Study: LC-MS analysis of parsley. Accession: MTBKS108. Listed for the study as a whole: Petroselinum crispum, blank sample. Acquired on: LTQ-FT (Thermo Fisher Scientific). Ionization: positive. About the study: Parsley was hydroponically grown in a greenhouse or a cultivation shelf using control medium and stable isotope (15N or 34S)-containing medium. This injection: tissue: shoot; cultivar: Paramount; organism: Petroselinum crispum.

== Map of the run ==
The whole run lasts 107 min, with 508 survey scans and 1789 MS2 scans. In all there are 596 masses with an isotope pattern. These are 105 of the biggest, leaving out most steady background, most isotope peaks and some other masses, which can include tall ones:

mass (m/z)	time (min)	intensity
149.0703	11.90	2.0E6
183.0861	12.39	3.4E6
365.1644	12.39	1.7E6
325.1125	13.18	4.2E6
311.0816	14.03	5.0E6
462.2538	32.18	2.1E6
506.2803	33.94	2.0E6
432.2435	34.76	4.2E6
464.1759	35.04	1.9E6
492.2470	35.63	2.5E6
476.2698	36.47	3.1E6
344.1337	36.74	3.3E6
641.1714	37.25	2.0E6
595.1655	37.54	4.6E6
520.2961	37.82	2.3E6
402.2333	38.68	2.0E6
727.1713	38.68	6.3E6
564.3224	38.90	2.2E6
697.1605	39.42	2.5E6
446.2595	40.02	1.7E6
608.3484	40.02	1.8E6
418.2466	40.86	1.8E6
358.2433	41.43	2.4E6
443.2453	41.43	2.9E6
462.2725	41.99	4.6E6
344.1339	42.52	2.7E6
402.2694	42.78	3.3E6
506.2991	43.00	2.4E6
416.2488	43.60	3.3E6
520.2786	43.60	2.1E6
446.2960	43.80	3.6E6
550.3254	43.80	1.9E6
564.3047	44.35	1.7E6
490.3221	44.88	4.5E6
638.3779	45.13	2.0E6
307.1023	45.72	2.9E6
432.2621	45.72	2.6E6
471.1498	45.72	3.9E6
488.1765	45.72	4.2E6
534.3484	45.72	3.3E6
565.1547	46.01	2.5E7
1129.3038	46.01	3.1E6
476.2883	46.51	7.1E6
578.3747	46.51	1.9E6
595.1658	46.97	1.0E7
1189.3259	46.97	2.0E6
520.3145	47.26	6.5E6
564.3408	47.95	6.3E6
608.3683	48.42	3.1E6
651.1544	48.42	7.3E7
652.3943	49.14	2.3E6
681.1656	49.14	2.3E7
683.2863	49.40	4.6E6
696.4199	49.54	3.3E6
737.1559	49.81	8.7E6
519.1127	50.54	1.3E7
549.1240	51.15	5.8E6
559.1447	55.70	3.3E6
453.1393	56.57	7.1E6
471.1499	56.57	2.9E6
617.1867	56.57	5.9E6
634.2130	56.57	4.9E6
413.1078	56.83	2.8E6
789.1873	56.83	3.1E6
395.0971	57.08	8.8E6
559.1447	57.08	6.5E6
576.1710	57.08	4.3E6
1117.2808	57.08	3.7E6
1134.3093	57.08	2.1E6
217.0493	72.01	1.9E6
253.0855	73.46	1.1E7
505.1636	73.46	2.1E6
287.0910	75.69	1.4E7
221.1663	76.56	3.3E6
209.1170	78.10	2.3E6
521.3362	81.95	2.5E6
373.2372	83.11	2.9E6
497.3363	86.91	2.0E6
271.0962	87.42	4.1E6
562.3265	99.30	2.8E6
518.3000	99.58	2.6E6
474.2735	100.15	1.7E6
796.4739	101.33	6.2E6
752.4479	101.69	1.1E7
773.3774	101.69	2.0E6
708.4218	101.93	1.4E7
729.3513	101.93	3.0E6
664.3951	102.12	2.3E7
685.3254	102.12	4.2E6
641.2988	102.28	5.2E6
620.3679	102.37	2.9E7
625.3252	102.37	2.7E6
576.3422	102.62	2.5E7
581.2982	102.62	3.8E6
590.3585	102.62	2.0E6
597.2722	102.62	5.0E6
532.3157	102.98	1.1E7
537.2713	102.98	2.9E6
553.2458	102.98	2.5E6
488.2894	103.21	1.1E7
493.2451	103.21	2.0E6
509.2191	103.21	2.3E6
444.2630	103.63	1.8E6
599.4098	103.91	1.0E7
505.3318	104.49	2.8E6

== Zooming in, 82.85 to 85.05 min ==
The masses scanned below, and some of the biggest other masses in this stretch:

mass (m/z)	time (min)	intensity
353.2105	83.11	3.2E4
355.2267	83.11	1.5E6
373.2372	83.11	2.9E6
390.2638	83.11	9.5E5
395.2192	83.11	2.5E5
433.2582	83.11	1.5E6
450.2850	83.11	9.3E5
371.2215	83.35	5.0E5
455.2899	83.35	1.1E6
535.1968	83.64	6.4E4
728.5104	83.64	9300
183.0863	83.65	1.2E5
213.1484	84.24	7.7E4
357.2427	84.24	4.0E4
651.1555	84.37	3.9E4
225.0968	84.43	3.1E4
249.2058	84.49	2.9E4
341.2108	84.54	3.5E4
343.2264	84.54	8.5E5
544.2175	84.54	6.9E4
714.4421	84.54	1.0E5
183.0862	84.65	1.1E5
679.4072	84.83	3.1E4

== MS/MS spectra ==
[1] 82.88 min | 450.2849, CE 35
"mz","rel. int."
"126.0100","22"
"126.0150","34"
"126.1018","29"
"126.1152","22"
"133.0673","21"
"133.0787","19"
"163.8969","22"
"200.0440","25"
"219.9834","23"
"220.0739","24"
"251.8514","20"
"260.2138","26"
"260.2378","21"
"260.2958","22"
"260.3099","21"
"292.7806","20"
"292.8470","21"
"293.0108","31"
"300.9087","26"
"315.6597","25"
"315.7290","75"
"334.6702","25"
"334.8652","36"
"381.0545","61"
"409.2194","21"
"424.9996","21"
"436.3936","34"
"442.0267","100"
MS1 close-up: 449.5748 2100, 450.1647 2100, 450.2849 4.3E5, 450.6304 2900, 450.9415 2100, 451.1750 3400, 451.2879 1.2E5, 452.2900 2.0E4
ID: Tentative composition C25H40NO6+. Another ion of the same compound would help confirm this. Much of the strong signal is not assigned to this ion.

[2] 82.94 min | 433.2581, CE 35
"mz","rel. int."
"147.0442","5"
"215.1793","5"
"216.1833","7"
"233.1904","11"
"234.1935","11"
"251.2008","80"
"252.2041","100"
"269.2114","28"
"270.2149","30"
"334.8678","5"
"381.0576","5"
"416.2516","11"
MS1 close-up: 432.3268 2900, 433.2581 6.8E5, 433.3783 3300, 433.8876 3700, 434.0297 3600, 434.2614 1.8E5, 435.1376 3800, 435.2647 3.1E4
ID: Tentative composition C25H37O6+. A better scan would help confirm this. Much of the strong signal is not assigned to this ion.

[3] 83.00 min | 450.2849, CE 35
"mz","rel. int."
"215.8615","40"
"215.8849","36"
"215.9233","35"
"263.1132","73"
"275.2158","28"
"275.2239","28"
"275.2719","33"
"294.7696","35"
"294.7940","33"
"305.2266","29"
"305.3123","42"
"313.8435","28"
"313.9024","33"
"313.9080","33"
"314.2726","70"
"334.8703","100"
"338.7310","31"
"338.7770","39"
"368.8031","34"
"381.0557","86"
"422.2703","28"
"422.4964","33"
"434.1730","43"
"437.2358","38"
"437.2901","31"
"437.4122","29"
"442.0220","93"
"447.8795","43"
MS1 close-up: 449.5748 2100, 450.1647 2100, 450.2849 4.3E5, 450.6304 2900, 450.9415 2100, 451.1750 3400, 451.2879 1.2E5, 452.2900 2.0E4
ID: Tentative composition C25H40NO6+. Another ion of the same compound would help confirm this. Much of the strong signal is not assigned to this ion.

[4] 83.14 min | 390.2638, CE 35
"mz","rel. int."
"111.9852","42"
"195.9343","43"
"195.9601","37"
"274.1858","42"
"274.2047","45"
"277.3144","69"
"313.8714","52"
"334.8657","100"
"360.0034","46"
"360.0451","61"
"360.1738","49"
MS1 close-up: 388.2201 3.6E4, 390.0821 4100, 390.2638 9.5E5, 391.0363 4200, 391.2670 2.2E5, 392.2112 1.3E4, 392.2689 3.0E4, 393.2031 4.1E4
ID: Tentative composition C23H36NO4+. A better scan would help confirm this. Much of the strong signal is not assigned to this ion.

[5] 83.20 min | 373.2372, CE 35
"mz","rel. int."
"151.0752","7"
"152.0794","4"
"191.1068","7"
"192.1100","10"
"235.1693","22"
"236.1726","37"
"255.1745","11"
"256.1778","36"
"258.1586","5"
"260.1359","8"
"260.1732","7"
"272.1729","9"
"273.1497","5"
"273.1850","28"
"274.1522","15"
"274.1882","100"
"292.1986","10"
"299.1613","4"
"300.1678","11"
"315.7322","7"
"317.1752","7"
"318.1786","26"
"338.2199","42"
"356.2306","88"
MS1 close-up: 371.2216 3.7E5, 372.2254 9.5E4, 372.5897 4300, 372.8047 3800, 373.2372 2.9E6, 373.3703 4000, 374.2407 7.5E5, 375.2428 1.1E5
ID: Tentative composition C23H33O4+. Much of the strong signal is not assigned to this ion.

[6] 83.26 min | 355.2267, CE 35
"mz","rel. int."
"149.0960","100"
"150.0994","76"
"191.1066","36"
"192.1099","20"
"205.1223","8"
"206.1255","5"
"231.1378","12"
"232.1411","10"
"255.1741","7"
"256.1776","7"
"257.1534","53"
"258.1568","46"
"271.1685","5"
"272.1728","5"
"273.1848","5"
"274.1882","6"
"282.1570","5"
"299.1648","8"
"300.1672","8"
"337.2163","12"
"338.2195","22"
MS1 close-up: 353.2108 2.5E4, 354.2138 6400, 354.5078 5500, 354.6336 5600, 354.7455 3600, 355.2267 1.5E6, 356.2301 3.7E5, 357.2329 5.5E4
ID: Appears at about the same time as scan 5, and the two masses fit one molecule, C23H32O4, as [M+H]+ there and [M+H-H2O]+ here. That would make the ion C23H31O3+.

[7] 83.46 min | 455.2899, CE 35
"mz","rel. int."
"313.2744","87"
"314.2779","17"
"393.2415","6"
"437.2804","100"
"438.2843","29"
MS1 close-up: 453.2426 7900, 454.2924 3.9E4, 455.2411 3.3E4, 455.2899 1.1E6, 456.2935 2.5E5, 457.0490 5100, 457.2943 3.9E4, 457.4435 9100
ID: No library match. Formula candidates: C27H39N2O4+, score 0.80. Top candidate: [M+H]+ of C27H38N2O4. Neutral losses: H2O to 437.2804.

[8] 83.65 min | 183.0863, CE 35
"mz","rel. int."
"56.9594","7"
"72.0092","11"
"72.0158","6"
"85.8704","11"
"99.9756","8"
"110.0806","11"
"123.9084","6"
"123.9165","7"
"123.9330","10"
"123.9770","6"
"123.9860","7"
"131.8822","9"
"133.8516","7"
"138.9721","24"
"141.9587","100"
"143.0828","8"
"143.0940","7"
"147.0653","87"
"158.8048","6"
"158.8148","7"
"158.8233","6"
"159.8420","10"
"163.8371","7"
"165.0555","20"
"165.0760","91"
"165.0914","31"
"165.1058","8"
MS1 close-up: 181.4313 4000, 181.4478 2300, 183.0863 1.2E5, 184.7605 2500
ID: Ion formula C6H15O6+; adduct and structure open. Much of the strong signal is not assigned to this ion.

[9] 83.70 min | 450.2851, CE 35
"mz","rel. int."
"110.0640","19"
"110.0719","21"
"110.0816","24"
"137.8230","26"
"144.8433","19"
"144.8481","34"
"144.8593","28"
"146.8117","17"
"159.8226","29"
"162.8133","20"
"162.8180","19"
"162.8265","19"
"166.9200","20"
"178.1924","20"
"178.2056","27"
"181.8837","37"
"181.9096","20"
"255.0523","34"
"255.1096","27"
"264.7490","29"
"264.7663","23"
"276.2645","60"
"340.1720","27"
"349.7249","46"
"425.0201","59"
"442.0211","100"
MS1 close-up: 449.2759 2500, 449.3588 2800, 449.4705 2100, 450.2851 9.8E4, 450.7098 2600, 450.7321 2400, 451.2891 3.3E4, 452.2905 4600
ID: Tentative composition C25H40NO6+. Another ion of the same compound would help confirm this. Much of the strong signal is not assigned to this ion.

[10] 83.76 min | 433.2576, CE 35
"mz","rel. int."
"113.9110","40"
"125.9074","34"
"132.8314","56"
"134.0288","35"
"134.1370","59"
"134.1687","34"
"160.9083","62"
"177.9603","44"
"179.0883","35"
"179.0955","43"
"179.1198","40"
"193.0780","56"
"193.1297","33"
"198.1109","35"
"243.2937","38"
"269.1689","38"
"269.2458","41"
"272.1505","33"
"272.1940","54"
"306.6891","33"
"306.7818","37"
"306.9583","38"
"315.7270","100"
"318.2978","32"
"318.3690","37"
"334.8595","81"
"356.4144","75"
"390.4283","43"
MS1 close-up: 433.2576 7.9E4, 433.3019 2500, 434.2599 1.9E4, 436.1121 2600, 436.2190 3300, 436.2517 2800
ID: Tentative composition C25H37O6+. A better scan would help confirm this. Much of the strong signal is not assigned to this ion.

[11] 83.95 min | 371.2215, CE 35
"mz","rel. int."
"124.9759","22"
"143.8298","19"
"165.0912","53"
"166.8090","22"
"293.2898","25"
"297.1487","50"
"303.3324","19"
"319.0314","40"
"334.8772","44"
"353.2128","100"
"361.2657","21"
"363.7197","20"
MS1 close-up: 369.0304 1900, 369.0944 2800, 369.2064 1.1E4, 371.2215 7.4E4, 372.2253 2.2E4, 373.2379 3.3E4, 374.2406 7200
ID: Ion formula C23H31O4+; adduct and structure open. Much of the strong signal is not assigned to this ion.

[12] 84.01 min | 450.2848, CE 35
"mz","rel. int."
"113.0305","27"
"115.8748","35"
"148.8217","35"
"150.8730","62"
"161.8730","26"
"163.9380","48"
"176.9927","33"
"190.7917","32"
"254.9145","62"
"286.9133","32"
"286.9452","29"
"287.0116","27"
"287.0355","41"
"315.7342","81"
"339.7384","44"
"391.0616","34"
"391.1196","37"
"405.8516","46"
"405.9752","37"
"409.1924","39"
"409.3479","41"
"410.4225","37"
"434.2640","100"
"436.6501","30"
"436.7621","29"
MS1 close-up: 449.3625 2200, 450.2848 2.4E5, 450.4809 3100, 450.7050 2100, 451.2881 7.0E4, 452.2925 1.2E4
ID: Tentative composition C25H40NO6+. Another ion of the same compound would help confirm this. Much of the strong signal is not assigned to this ion.

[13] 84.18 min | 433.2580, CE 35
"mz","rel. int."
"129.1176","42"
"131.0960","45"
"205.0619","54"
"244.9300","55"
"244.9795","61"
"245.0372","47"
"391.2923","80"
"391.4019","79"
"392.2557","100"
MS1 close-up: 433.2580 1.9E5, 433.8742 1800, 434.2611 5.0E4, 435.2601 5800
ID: Tentative composition C25H37O6+. Another ion of the same compound would help confirm this. Much of the strong signal is not assigned to this ion.

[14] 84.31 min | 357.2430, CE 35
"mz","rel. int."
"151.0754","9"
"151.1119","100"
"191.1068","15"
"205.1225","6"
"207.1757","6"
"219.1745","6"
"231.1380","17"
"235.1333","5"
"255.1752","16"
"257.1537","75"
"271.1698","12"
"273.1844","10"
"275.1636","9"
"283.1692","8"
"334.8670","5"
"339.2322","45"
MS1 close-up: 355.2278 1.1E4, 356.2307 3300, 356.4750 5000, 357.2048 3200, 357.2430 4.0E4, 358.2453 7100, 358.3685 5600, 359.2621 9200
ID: Ion formula C23H33O3+; adduct and structure open. (p = 0.96)

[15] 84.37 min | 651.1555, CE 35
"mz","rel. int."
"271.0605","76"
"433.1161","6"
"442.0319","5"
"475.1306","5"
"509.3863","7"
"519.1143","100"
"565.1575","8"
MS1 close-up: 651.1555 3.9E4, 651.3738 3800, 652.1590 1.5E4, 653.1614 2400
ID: Tentative composition C29H31O17+. A better scan would help confirm this. (p = 0.79).
Structure candidates, most likely first: O=C(O)CC(=O)OCC1OC(Oc2cc3c(O)cc(O)cc3[o+]c2-c2ccc(O)cc2)C(OC2OCC(O)C(O)C2O)C(O)C1O as [M]+ 0.11; Malonylapiin, O=C(O)CC(=O)OCC1OC(Oc2cc(O)c3c(=O)cc(-c4ccc(O)cc4)oc3c2)C(OC2OCC(O)(CO)C2O)C(O)C1O as [M+H]+ 0.04; not listed 0.85

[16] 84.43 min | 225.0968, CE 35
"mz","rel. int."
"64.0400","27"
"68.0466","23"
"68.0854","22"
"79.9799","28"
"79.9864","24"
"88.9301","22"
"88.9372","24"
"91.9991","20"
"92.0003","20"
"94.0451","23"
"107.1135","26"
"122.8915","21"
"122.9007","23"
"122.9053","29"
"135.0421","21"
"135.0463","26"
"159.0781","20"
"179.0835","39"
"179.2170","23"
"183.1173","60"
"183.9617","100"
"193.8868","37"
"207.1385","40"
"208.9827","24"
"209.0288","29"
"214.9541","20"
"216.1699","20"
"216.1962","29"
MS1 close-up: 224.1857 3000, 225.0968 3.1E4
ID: Tentative composition C8H17O7+. Another ion of the same compound would help confirm this. Much of the strong signal is not assigned to this ion.

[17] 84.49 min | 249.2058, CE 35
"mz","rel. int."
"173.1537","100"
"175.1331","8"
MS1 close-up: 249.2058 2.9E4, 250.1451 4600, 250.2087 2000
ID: Likely formula C13H28O4 ([M+H]+, ion C13H29O4+). (p = 0.90) Likely class: Organooxygen compounds. A better scan would help confirm this.

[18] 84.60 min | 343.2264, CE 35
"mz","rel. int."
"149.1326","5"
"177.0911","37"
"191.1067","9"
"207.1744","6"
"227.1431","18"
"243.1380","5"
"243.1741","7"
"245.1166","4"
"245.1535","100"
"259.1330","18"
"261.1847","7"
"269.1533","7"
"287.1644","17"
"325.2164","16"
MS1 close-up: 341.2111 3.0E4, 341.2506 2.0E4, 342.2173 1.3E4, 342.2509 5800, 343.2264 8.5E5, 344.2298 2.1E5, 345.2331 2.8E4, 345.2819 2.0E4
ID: Ion formula C22H31O3+; adduct and structure open. (p = 1.00)

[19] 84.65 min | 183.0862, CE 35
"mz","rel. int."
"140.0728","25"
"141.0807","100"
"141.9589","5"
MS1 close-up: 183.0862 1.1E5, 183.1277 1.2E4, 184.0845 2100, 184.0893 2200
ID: Tentative composition C6H15O6+. Much of the strong signal is not assigned to this ion.

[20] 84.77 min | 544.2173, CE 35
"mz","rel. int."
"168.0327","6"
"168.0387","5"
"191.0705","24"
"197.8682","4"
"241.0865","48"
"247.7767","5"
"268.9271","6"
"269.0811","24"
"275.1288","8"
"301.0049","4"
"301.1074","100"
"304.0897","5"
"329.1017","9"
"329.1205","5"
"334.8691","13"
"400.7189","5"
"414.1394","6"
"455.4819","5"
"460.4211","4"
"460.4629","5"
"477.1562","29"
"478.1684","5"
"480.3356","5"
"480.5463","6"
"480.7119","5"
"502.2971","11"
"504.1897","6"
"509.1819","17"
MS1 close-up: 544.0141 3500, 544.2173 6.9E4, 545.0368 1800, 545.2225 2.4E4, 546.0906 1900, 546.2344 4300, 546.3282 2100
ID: Tentative composition C28H34NO10+. (p = 0.71)

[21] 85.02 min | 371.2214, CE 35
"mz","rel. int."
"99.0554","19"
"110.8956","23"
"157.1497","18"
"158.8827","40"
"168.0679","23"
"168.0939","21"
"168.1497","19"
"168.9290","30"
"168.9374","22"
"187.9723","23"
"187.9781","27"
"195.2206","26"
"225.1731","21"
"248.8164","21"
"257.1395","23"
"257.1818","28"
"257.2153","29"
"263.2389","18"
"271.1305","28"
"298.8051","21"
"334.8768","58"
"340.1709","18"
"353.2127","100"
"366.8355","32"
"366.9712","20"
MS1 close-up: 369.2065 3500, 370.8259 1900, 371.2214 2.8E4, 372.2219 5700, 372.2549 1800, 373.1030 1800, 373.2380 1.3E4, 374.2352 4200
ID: Tentative composition C23H31O4+. Much of the strong signal is not assigned to this ion.

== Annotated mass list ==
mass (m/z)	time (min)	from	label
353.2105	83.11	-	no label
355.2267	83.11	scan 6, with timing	probably [M+H-H2O]+ of the molecule that gives 373.2372 (tentatively C23H32O4)
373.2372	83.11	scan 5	tentatively C23H33O4+ (the spectrum may be mixed), which with 395.2192 and 355.2267 fits [M+H]+ of C23H32O4
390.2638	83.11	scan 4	tentatively C23H36NO4+ (the spectrum may be mixed)
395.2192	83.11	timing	probably [M+Na]+ of the molecule that gives 373.2372 (tentatively C23H32O4)
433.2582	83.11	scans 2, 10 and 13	tentatively C25H37O6+ (the spectrum may be mixed)
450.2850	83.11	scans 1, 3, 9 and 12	tentatively C25H40NO6+ (the spectrum may be mixed)
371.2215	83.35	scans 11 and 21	probably C23H31O4+ (the spectrum may be mixed)
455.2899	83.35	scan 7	no label
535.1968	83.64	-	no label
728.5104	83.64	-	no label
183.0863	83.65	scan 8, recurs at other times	probably C6H15O6+ (the spectrum may be mixed) (perhaps background, or a peak's tail)
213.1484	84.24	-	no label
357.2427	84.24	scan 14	C23H33O3+
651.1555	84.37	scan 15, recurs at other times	tentatively C29H31O17+ (perhaps background, or a peak's tail)
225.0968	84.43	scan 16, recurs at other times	tentatively C8H17O7+ (the spectrum may be mixed) (perhaps background, or a peak's tail)
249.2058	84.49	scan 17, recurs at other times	probably C13H28O4 [M+H]+ (perhaps background, or a peak's tail)
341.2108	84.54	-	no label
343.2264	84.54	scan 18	C22H31O3+
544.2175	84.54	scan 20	tentatively C28H34NO10+
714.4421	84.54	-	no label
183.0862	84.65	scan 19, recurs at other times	tentatively C6H15O6+ (the spectrum may be mixed) (perhaps background, or a peak's tail)
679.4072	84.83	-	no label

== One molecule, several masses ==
- At 83.11 min, 3 masses probably come from one molecule, C23H32O4: 373.2372 [M+H]+, 395.2192 [M+Na]+ and 355.2267 [M+H-H2O]+.